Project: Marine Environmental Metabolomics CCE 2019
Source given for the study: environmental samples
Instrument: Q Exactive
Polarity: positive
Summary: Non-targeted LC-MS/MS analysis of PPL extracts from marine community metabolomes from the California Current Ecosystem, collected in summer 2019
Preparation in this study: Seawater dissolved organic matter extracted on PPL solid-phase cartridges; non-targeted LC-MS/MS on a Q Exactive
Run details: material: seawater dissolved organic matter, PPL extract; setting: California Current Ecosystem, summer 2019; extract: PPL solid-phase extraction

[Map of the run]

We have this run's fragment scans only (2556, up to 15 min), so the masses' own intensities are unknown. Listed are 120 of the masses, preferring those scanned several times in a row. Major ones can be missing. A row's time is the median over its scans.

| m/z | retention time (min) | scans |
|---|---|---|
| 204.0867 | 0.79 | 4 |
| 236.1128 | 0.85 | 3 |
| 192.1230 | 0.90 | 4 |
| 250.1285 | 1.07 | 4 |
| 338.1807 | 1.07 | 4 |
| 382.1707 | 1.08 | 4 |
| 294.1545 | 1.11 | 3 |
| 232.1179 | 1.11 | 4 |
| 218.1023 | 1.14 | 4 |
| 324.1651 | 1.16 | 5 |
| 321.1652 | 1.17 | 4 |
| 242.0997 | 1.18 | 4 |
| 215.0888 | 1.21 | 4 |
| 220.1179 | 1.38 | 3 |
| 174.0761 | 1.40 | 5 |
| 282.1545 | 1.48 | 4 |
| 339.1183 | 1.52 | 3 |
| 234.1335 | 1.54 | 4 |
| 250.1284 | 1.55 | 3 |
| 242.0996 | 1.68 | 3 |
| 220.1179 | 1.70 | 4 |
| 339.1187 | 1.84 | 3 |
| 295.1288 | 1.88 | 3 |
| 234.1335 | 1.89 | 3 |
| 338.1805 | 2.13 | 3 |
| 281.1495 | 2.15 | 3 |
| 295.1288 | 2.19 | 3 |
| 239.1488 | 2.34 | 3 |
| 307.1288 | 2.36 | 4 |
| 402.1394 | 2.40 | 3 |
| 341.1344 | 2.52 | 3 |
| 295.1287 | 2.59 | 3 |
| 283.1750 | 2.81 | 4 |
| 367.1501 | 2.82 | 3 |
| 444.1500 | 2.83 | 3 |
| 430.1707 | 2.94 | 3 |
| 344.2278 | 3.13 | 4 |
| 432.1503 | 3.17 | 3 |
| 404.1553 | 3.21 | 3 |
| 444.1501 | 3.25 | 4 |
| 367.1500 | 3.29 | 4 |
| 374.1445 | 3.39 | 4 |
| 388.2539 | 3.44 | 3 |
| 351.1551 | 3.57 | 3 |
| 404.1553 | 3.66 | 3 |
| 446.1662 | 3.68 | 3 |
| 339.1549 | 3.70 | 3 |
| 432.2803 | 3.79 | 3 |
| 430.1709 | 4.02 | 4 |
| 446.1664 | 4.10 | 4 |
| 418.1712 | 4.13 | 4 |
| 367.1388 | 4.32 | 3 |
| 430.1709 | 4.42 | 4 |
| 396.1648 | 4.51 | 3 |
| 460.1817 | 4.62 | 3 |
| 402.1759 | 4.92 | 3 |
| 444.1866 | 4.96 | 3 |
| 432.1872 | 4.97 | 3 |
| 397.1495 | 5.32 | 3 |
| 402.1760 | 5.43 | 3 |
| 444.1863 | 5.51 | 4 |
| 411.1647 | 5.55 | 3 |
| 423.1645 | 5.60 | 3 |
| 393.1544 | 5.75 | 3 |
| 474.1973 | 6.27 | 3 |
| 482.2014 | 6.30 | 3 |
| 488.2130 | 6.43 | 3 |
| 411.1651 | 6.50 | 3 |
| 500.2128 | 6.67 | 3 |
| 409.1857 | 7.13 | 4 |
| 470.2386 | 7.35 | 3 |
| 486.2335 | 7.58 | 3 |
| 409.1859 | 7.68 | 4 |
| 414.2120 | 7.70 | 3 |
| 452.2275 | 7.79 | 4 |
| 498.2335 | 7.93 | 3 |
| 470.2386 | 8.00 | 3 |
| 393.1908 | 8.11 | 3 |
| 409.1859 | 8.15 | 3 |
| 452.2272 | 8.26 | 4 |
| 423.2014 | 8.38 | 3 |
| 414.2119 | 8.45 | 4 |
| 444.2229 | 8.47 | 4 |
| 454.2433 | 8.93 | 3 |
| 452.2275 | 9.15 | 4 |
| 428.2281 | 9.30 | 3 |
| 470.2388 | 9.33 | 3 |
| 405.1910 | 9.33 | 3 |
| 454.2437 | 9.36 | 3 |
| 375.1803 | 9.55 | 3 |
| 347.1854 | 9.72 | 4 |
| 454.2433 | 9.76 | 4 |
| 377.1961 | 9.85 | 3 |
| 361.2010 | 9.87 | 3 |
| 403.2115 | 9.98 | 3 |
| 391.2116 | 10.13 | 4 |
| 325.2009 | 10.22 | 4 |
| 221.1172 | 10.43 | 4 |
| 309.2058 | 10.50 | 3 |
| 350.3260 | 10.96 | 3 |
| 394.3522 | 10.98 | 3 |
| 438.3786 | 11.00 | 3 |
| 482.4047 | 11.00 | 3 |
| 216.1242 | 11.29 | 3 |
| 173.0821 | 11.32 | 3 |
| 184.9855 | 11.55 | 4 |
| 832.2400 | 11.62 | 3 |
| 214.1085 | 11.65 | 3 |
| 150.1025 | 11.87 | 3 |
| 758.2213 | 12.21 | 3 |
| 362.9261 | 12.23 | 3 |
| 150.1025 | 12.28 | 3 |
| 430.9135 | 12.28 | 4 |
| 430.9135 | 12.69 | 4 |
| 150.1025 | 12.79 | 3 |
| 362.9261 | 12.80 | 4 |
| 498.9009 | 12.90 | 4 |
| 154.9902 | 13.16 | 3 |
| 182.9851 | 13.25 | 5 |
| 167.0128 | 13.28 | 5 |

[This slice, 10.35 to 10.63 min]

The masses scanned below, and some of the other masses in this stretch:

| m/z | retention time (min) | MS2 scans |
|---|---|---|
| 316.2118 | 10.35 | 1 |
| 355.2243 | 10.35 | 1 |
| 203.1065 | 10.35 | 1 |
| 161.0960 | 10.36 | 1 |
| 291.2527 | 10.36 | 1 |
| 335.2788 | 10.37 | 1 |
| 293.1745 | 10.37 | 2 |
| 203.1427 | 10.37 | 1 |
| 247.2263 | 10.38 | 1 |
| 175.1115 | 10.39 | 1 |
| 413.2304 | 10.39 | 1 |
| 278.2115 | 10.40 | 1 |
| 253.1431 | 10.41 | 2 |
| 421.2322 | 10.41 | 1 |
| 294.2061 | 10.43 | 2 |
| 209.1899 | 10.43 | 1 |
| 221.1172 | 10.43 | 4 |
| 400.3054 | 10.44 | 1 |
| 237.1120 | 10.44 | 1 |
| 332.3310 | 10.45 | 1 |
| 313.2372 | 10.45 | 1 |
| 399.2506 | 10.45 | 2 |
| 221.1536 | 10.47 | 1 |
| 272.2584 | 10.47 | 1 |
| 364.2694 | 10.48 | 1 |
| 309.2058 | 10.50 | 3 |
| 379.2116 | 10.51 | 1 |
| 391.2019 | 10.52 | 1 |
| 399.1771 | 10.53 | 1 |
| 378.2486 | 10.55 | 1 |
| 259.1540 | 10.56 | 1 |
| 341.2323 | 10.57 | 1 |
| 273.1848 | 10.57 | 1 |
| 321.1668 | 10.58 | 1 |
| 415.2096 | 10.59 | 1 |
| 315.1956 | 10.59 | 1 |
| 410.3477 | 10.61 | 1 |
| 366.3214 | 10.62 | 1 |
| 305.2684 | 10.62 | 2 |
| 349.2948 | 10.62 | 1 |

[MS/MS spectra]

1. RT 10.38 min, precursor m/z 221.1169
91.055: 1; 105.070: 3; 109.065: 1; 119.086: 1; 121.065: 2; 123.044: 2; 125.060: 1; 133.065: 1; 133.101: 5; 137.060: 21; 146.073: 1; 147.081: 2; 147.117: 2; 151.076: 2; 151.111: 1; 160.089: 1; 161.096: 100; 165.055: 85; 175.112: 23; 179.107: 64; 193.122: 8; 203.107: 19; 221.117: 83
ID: Ion formula C13H17O3+; adduct and structure open. (p = 1.00).
Peak assignments:
  133.101 C10H13+ loss of C3H4O3
  137.060 C8H9O2+ loss of C5H8O
  161.096 C11H13O+ loss of C2H4O2
  165.055 C9H9O3+ loss of C4H8
  175.112 C12H15O+ loss of CH2O2
  179.107 C11H15O2+ loss of C2H2O
  193.122 C12H17O2+ loss of CO
  203.107 C13H15O2+ loss of H2O
  221.117 C13H17O3+ precursor

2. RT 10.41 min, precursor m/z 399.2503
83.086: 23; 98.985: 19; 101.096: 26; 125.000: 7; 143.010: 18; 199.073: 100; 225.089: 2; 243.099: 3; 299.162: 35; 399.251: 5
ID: Neutral formula C18H39O7P ([M+H]+); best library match Tri(butoxyethyl)phosphate, SMILES CCCCOCCOP(=O)(OCCOCCCC)OCCOCCCC.
Peak assignments:
  83.086 C6H11+
  98.985 H4O4P+
  101.096 C6H13O+ from *CCOCCCC
  125.000 C2H6O4P+
  143.010 C2H8O5P+
  199.073 C6H16O5P+
  225.089 C8H18O5P+
  243.099 C8H20O6P+
  299.162 C12H28O6P+ from *OP(=O)(OCCOCCCC)OCCOCCCC
  399.251 C18H40O7P+ precursor

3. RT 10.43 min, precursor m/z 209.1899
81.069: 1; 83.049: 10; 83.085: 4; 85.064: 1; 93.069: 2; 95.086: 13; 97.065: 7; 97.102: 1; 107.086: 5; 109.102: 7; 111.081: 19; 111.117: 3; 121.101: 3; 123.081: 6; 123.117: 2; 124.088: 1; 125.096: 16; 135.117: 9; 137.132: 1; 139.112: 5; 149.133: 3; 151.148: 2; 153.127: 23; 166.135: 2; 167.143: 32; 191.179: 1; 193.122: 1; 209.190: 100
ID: Ion formula C14H25O+; adduct and structure open. (p = 1.00).
Peak assignments:
  81.069 C6H9+
  83.049 C5H7O+
  83.085 C6H11+
  93.069 C7H9+
  95.086 C7H11+
  97.065 C6H9O+
  107.086 C8H11+
  109.102 C8H13+
  111.081 C7H11O+ loss of C7H14
  111.117 C8H15+ loss of C6H10O
  121.101 C9H13+ loss of C5H12O
  123.081 C8H11O+ loss of C6H14
  123.117 C9H15+ loss of C5H10O
  125.096 C8H13O+ loss of C6H12
  135.117 C10H15+ loss of C4H10O
  139.112 C9H15O+ loss of C5H10
  149.133 C11H17+ loss of C3H8O
  151.148 C11H19+ loss of C3H6O
  153.127 C10H17O+ loss of C4H8
  167.143 C11H19O+ loss of C3H6
  191.179 C14H23+ loss of H2O
  209.190 C14H25O+ precursor

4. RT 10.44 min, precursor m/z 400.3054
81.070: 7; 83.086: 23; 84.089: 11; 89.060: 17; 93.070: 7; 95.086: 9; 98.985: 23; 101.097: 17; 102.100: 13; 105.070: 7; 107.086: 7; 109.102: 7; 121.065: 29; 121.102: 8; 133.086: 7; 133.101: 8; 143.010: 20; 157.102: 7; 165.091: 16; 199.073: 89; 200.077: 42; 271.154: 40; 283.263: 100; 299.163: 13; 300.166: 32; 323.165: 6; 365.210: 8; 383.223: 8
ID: Tentatively Triton X-45(n=4), CC(C)(C)CC(C)(C)c1ccc(OCCOCCOCCOCCO)cc1 or a related isomer (C22H38O5, [M+NH4]+).

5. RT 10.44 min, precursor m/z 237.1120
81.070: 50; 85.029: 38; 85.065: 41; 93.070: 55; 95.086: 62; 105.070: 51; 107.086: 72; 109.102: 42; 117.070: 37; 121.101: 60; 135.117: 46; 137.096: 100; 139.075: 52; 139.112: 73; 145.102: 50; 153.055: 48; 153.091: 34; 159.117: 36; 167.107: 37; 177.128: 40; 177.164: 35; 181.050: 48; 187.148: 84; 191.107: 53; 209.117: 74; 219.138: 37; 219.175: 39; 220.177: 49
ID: Ion formula C13H17O4+; adduct and structure open. (p = 0.98).
Peak assignments:
  81.070 C6H9+
  85.029 C4H5O2+
  85.065 C5H9O+
  93.070 C7H9+
  95.086 C7H11+
  105.070 C8H9+
  107.086 C8H11+
  109.102 C8H13+
  117.070 C9H9+
  121.101 C9H13+
  135.117 C10H15+
  137.096 C9H13O+
  139.075 C8H11O2+ loss of C5H6O2
  139.112 C9H15O+ loss of C4H2O3
  145.102 C11H13+ loss of C2H4O4
  153.055 C8H9O3+ loss of C5H8O
  153.091 C9H13O2+ loss of C4H4O2
  159.117 C12H15+ loss of CH2O4
  167.107 C10H15O2+ loss of C3H2O2
  181.050 C9H9O4+ loss of C4H8
  191.107 C12H15O2+ loss of CH2O2

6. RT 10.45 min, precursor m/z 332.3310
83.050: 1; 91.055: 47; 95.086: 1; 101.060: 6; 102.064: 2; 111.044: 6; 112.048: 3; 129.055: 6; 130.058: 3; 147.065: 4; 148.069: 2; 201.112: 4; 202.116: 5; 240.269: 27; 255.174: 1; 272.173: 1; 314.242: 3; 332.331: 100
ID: Benzyl-dimethyl-tetradecylammonium, CCCCCCCCCCCCCC[N+](C)(C)Cc1ccccc1 or a close isomer (C23H42N, [M]+). (p = 0.95). Likely class: Benzene and substituted derivatives.
Peak assignments:
  91.055 C7H7+
  240.269 C16H34N+ loss of C7H8
  332.331 C23H42N+ precursor

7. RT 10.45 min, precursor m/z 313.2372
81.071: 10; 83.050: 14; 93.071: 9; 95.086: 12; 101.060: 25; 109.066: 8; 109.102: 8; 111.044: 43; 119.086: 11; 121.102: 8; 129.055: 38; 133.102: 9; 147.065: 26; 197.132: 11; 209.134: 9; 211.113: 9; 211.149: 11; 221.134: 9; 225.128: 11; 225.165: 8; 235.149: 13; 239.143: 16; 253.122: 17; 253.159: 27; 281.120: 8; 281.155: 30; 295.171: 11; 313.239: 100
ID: Ion formula probably C18H33O4+. (p = 0.80).
Peak assignments:
  81.071 C6H9+
  83.050 C5H7O+
  93.071 C7H9+
  95.086 C7H11+
  101.060 C5H9O2+
  109.066 C7H9O+
  109.102 C8H13+
  111.044 C6H7O2+
  119.086 C9H11+
  121.102 C9H13+
  129.055 C6H9O3+
  133.102 C10H13+
  147.065 C6H11O4+
  197.132 C15H17+
  211.149 C16H19+
  225.165 C17H21+
  313.239 C18H33O4+ precursor

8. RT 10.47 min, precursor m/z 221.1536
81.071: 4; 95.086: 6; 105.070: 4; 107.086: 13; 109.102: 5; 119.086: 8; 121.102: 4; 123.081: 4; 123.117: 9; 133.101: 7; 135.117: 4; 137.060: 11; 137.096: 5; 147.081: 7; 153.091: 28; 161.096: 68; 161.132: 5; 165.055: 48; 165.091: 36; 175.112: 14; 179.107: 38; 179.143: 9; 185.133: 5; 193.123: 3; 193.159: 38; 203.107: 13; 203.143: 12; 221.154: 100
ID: Ion formula C14H21O2+; adduct and structure open. (p = 1.00).
Peak assignments:
  81.071 C6H9+
  95.086 C7H11+
  105.070 C8H9+
  107.086 C8H11+
  109.102 C8H13+
  119.086 C9H11+
  121.102 C9H13+
  123.081 C8H11O+ loss of C6H10O
  123.117 C9H15+ loss of C5H6O2
  133.101 C10H13+ loss of C4H8O2
  135.117 C10H15+ loss of C4H6O2
  137.060 C8H9O2+ loss of C6H12
  137.096 C9H13O+ loss of C5H8O
  147.081 C10H11O+ loss of C4H10O
  153.091 C9H13O2+ loss of C5H8
  161.096 C11H13O+ loss of C3H8O
  161.132 C12H17+ loss of C2H4O2
  165.091 C10H13O2+ loss of C4H8
  175.112 C12H15O+ loss of C2H6O
  179.107 C11H15O2+ loss of C3H6
  185.133 C14H17+ loss of 2 H2O
  193.123 C12H17O2+ loss of C2H4
  193.159 C13H21O+ loss of CO
  203.143 C14H19O+ loss of H2O
  221.154 C14H21O2+ precursor

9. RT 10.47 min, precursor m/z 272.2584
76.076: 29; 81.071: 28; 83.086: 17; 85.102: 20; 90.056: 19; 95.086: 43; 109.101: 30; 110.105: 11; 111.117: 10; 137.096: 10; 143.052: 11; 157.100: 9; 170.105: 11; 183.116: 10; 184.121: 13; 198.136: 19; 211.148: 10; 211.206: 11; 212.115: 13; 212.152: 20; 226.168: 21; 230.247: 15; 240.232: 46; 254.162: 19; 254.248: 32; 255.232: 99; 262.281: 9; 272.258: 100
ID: Ion C16H34NO2+, likely [M+H]+ of C16H33NO2; structure open. (p = 0.90).
Peak assignments:
  76.076 C3H10NO+
  81.071 C6H9+
  83.086 C6H11+
  85.102 C6H13+
  90.056 C3H8NO2+
  95.086 C7H11+
  109.101 C8H13+
  111.117 C8H15+
  137.096 C9H13O+
  211.206 C14H27O+ loss of C2H7NO
  254.248 C16H32NO+ loss of H2O
  255.232 C16H31O2+ loss of NH3
  272.258 C16H34NO2+ precursor
Possible structures for C16H33NO2 [M+H]+ (probability):
  11% Myristoyl Ethanolamide, CCCCCCCCCCCCCC(=O)NCCO
  89% other

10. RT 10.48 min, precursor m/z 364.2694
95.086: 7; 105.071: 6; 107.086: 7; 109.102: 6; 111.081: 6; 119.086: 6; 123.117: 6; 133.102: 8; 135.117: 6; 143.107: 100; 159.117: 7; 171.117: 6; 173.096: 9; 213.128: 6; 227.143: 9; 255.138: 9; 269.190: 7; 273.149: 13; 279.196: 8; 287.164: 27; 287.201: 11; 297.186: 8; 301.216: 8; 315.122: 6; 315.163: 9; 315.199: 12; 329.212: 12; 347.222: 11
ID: Ion C18H38NO6+, likely [M+NH4]+ of C18H34O6; structure open. (p = 0.91).
Peak assignments:
  95.086 C7H11+
  105.071 C8H9+
  107.086 C8H11+
  109.102 C8H13+
  111.081 C7H11O+
  119.086 C9H11+
  123.117 C9H15+
  133.102 C10H13+
  135.117 C10H15+
  143.107 C8H15O2+
  159.117 C12H15+
  171.117 C13H15+
  173.096 C12H13O+
  279.196 C17H27O3+

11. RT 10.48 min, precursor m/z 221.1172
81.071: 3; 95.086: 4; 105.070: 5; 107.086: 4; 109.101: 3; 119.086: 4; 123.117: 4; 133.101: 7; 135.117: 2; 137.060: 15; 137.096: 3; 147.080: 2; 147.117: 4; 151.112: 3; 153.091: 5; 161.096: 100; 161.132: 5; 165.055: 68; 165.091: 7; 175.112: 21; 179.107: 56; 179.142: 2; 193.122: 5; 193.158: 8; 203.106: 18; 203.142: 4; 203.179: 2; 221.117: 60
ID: Ion formula C13H17O3+; adduct and structure open. (p = 1.00).
Peak assignments:
  105.070 C8H9+
  107.086 C8H11+
  119.086 C9H11+
  133.101 C10H13+ loss of C3H4O3
  137.060 C8H9O2+ loss of C5H8O
  153.091 C9H13O2+ loss of C4H4O
  161.096 C11H13O+ loss of C2H4O2
  165.055 C9H9O3+ loss of C4H8
  165.091 C10H13O2+ loss of C3H4O
  175.112 C12H15O+ loss of CH2O2
  179.107 C11H15O2+ loss of C2H2O
  193.122 C12H17O2+ loss of CO
  203.106 C13H15O2+ loss of H2O
  221.117 C13H17O3+ precursor

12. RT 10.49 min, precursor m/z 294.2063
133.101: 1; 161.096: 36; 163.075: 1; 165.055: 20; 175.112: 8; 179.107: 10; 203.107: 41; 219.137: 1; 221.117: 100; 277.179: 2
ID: Ion formula C17H28NO3+; adduct and structure open. (p = 1.00).
Peak assignments:
  161.096 C11H13O+
  165.055 C9H9O3+
  175.112 C12H15O+
  179.107 C11H15O2+
  221.117 C13H17O3+ loss of C4H11N

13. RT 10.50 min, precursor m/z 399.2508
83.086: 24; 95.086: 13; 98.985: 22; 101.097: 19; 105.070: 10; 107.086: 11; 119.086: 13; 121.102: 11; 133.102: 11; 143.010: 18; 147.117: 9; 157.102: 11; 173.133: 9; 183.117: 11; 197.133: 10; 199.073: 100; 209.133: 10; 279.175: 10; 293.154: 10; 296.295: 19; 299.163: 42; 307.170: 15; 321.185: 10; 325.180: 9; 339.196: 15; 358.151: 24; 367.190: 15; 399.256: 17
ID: [M+H]+ of C18H39O7P, probably Tri(butoxyethyl)phosphate, CCCCOCCOP(=O)(OCCOCCCC)OCCOCCCC. (p = 0.78).
Peak assignments:
  83.086 C6H11+
  95.086 C7H11+
  98.985 H4O4P+
  101.097 C6H13O+ from *CCOCCCC
  105.070 C8H9+
  107.086 C8H11+
  119.086 C9H11+
  121.102 C9H13+
  133.102 C10H13+
  143.010 C2H8O5P+
  147.117 C11H15+
  157.102 C12H13+
  173.133 C13H17+
  183.117 C14H15+
  197.133 C15H17+
  199.073 C6H16O5P+
  209.133 C16H17+
  299.163 C12H28O6P+ from *OP(=O)(OCCOCCCC)OCCOCCCC
  399.256 C18H40O7P+ precursor
Possible structures for C18H39O7P [M+H]+ (probability):
  78% Tri(butoxyethyl)phosphate, CCCCOCCOP(=O)(OCCOCCCC)OCCOCCCC
  4% tris[2-(2-methylpropoxy)ethyl] phosphate, CC(C)COCCOP(=O)(OCCOCC(C)C)OCCOCC(C)C
  3% tris(6-hydroxyhexyl) phosphate, O=P(OCCCCCCO)(OCCCCCCO)OCCCCCCO
  15% other

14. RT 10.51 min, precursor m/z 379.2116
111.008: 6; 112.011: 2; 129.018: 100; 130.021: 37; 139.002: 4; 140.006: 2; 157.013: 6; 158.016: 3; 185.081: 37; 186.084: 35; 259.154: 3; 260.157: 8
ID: Ion C21H31O6+, likely [M+H]+ of C21H30O6; structure open. A better scan would help confirm this. (p = 0.72).
Peak assignments:
  111.008 C5H3O3+
  129.018 C5H5O4+
  157.013 C6H5O5+
  185.081 C9H13O4+
Possible structures for C21H30O6 [M+H]+ (probability):
  17% 6-beta-Hydroxycortisol, CC12CCC(=O)C=C1C(O)CC1C2C(O)CC2(C)C1CCC2(O)C(=O)CO
  83% other

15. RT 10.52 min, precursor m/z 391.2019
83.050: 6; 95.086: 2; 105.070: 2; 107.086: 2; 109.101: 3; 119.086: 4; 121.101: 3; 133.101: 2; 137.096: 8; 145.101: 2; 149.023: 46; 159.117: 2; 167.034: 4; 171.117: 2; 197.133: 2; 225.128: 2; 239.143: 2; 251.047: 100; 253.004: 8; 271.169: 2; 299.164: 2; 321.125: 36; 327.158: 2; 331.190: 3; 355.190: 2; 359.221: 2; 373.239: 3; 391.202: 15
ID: Ion C22H32O4P+, likely [M+H]+ of C22H31O4P; structure open. (p = 0.95).
Peak assignments:
  83.050 C5H7O+
  137.096 C9H13O+
  251.047 C12H12O4P+
  321.125 C17H22O4P+ loss of C5H10
  391.202 C22H32O4P+ precursor
Possible structures for C22H31O4P [M+H]+ (probability):
  11% bis[4-(2-methylbutan-2-yl)phenyl] hydrogen phosphate, CCC(C)(C)c1ccc(OP(=O)(O)Oc2ccc(C(C)(C)CC)cc2)cc1
  89% other

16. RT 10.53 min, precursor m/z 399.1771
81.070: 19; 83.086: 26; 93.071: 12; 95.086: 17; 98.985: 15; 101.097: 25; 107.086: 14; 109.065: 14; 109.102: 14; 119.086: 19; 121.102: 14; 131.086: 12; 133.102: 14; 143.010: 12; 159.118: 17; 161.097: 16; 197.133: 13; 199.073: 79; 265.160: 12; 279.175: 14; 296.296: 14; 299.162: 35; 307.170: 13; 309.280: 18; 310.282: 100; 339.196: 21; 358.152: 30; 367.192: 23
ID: Ion formula probably C18H32KO7+. This ion alone may not settle the call. (p = 0.81).
Peak assignments:
  81.070 C6H9+
  83.086 C6H11+
  93.071 C7H9+
  95.086 C7H11+
  98.985 C2H4KO2+
  101.097 C6H13O+
  107.086 C8H11+
  109.065 C7H9O+
  109.102 C8H13+
  119.086 C9H11+
  121.102 C9H13+
  131.086 C10H11+
  133.102 C10H13+
  143.010 C4H8KO3+
  159.118 C12H15+
  161.097 C11H13O+
  197.133 C15H17+
  199.073 C8H16KO3+
  299.162 C14H28KO4+

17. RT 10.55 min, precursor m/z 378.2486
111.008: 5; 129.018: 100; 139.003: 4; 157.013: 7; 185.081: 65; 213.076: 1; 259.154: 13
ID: C18H32O7, seen as [M+NH4]+. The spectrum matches Tributyl citrate, CCCCOC(=O)CC(O)(CC(=O)OCCCC)C(=O)OCCCC (MSI level 2).
Peak assignments:
  111.008 C5H3O3+
  129.018 C5H5O4+
  157.013 C6H5O5+
  185.081 C9H13O4+
  259.154 C13H23O5+

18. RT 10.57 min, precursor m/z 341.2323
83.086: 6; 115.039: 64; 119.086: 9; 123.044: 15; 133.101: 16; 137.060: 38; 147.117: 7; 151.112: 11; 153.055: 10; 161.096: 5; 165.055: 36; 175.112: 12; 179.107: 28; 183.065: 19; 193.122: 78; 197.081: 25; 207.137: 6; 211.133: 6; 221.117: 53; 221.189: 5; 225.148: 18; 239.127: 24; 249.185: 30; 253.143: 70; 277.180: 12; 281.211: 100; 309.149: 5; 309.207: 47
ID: Ion C19H33O5+, likely [M+H]+ of C19H32O5; structure open. (p = 0.90).
Peak assignments:
  83.086 C6H11+
  115.039 C5H7O3+
  119.086 C9H11+
  123.044 C7H7O2+
  133.101 C10H13+
  137.060 C8H9O2+
  147.117 C11H15+
  151.112 C10H15O+
  153.055 C8H9O3+
  161.096 C11H13O+
  165.055 C9H9O3+
  175.112 C12H15O+
  179.107 C11H15O2+
  183.065 C9H11O4+
  193.122 C12H17O2+
  197.081 C10H13O4+
  211.133 C12H19O3+
  249.185 C16H25O2+ loss of C3H8O3
  277.180 C17H25O3+
  281.211 C17H29O3+ loss of C2H4O2
  309.207 C18H29O4+ loss of CH4O

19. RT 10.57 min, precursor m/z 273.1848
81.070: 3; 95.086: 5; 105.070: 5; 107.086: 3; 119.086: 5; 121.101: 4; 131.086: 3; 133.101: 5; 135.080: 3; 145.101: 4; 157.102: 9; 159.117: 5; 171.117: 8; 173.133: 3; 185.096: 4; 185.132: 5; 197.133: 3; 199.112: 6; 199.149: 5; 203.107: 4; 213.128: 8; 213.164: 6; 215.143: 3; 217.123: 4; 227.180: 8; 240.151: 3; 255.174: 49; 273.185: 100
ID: Ion formula C18H25O2+; adduct and structure open. (p = 0.99).
Peak assignments:
  81.070 C6H9+
  95.086 C7H11+
  105.070 C8H9+
  107.086 C8H11+
  119.086 C9H11+
  121.101 C9H13+
  131.086 C10H11+
  133.101 C10H13+
  135.080 C9H11O+
  145.101 C11H13+
  157.102 C12H13+
  159.117 C12H15+
  171.117 C13H15+
  173.133 C13H17+
  185.096 C13H13O+ loss of C5H12O
  185.132 C14H17+ loss of C4H8O2
  197.133 C15H17+ loss of C3H8O2
  199.112 C14H15O+ loss of C4H10O
  199.149 C15H19+ loss of C3H6O2
  203.107 C13H15O2+ loss of C5H10
  213.128 C15H17O+ loss of C3H8O
  213.164 C16H21+ loss of C2H4O2
  215.143 C15H19O+ loss of C3H6O
  217.123 C14H17O2+ loss of C4H8
  227.180 C17H23+ loss of CH2O2
  255.174 C18H23O+ loss of H2O
  273.185 C18H25O2+ precursor

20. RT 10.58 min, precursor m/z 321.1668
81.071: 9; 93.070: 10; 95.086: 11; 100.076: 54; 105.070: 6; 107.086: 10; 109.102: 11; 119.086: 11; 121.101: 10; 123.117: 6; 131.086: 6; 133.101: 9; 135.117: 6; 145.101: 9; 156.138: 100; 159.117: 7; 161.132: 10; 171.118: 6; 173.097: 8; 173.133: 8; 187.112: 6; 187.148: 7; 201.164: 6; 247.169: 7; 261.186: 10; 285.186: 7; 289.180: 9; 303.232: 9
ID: By mass alone: 171.118 C13H15+, 161.132 C12H17+, 159.117 C12H15+, 156.138 C9H18NO+, 145.101 C11H13+, 135.117 C10H15+, 133.101 C10H13+, 131.086 C10H11+, 123.117 C9H15+, 121.101 C9H13+, 119.086 C9H11+, 109.102 C8H13+, 107.086 C8H11+, 105.070 C8H9+, 100.076 C5H10NO+, 95.086 C7H11+, 93.070 C7H9+, 81.071 C6H9+. No formula scored well. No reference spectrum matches.

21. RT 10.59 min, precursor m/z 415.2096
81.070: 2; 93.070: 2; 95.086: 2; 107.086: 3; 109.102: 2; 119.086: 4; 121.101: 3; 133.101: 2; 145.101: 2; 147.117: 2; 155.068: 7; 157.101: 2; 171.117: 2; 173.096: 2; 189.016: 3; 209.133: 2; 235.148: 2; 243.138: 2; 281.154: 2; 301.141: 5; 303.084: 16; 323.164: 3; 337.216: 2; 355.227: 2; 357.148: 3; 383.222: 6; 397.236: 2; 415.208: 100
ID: Ion formula probably C22H32NaO6+. A better scan would help confirm this. (p = 0.88).
Peak assignments:
  81.070 C6H9+
  93.070 C7H9+
  95.086 C7H11+
  107.086 C8H11+
  109.102 C8H13+
  119.086 C9H11+
  121.101 C9H13+
  133.101 C10H13+
  145.101 C11H13+
  147.117 C11H15+
  155.068 C6H12NaO3+
  171.117 C13H15+
  173.096 C12H13O+
  189.016 C8H6NaO4+
  209.133 C16H17+
  243.138 C16H19O2+
  281.154 C19H21O2+
  303.084 C14H16NaO6+
  323.164 C19H24NaO3+ loss of C3H8O3
  415.208 C22H32NaO6+ precursor

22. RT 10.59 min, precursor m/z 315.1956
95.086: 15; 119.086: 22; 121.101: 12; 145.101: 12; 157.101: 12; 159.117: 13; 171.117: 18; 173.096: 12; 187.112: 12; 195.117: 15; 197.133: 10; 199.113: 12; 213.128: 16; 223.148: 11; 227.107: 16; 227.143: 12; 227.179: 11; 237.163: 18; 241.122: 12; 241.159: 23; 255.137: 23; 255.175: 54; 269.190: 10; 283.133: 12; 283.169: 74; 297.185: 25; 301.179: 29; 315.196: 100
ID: Ion formula C20H27O3+; adduct and structure open. (p = 0.99).
Peak assignments:
  95.086 C7H11+
  119.086 C9H11+
  121.101 C9H13+
  145.101 C11H13+
  157.101 C12H13+
  159.117 C12H15+
  171.117 C13H15+
  173.096 C12H13O+
  187.112 C13H15O+
  195.117 C15H15+
  197.133 C15H17+
  199.113 C14H15O+
  213.128 C15H17O+
  227.107 C15H15O2+ loss of C5H12O
  227.143 C16H19O+ loss of C4H8O2
  241.159 C17H21O+ loss of C3H6O2
  255.175 C18H23O+ loss of C2H4O2
  269.190 C19H25O+ loss of CH2O2
  297.185 C20H25O2+ loss of H2O
  315.196 C20H27O3+ precursor

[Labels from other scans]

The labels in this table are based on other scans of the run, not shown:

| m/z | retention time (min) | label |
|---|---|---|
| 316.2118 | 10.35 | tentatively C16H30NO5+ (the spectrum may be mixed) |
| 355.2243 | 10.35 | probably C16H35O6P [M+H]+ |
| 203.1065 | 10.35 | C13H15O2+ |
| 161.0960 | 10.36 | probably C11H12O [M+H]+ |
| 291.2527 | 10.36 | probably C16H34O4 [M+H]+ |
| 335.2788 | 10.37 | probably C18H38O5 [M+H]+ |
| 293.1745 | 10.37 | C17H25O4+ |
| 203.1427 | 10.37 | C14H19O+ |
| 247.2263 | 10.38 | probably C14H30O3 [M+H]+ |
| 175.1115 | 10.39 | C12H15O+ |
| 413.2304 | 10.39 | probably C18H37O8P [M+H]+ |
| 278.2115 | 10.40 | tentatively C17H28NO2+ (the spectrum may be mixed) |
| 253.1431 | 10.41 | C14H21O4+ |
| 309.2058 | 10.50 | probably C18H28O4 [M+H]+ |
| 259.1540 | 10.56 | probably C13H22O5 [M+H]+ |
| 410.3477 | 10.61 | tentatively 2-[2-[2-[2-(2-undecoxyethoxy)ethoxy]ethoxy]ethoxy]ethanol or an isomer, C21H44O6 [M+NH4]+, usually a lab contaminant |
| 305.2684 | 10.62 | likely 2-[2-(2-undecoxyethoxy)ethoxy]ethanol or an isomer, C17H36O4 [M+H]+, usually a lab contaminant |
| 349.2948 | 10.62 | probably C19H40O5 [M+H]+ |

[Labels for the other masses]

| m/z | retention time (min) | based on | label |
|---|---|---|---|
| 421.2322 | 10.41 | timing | probably [M+Na]+ of the molecule that gives 399.2506 (putatively Tri(butoxyethyl)phosphate), usually a lab contaminant |
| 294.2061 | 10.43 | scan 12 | C17H28NO3+ |
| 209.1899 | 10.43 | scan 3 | C14H25O+ |
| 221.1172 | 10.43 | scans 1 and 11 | C13H17O3+ |
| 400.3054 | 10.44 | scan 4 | tentatively Triton X-45(n=4) or an isomer, C22H38O5 [M+NH4]+, usually a lab contaminant |
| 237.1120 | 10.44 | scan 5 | C13H17O4+ |
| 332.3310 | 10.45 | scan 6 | Benzyl-dimethyl-tetradecylammonium or an isomer, C23H42N [M]+, usually a lab contaminant |
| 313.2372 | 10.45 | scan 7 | tentatively C18H33O4+ |
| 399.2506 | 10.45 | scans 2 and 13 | putatively Tri(butoxyethyl)phosphate, C18H39O7P [M+H]+, usually a lab contaminant |
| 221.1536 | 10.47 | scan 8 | C14H21O2+ |
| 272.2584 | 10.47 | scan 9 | probably C16H33NO2 [M+H]+ |
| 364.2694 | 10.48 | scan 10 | probably C18H34O6 [M+NH4]+ |
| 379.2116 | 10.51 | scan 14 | probably C21H30O6 [M+H]+ |
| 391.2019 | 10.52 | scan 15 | probably C22H31O4P [M+H]+ |
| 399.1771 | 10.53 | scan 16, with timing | probably [M+K]+ of the molecule that gives 378.2486 (putatively Tributyl citrate), usually a lab contaminant |
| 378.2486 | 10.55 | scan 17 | putatively Tributyl citrate, C18H32O7 [M+NH4]+, usually a lab contaminant |
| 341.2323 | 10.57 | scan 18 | probably C19H32O5 [M+H]+ |
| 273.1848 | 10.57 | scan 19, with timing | probably [M+H-2H2O]+ of the molecule that gives 309.2058 (C18H28O4) |
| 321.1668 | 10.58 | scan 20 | unknown |
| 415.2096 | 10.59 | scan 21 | tentatively C22H32NaO6+ |
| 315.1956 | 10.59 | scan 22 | C20H27O3+ |
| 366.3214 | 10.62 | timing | probably [M+NH4]+ of the molecule that gives 349.2948 (C19H40O5) |

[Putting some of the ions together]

- At 10.45 min, 2 masses probably come from one molecule, putatively Tri(butoxyethyl)phosphate (C18H39O7P), usually a lab contaminant: 399.2506 [M+H]+ and 421.2322 [M+Na]+.
- At 10.50 min, 2 masses probably come from one molecule, C18H28O4: 309.2058 [M+H]+ and 273.1848 [M+H-2H2O]+.
- At 10.55 min, 2 masses probably come from one molecule, putatively Tributyl citrate (C18H32O7), usually a lab contaminant: 378.2486 [M+NH4]+ and 399.1771 [M+K]+.
- At 10.62 min, 2 masses probably come from one molecule, C19H40O5: 349.2948 [M+H]+ and 366.3214 [M+NH4]+.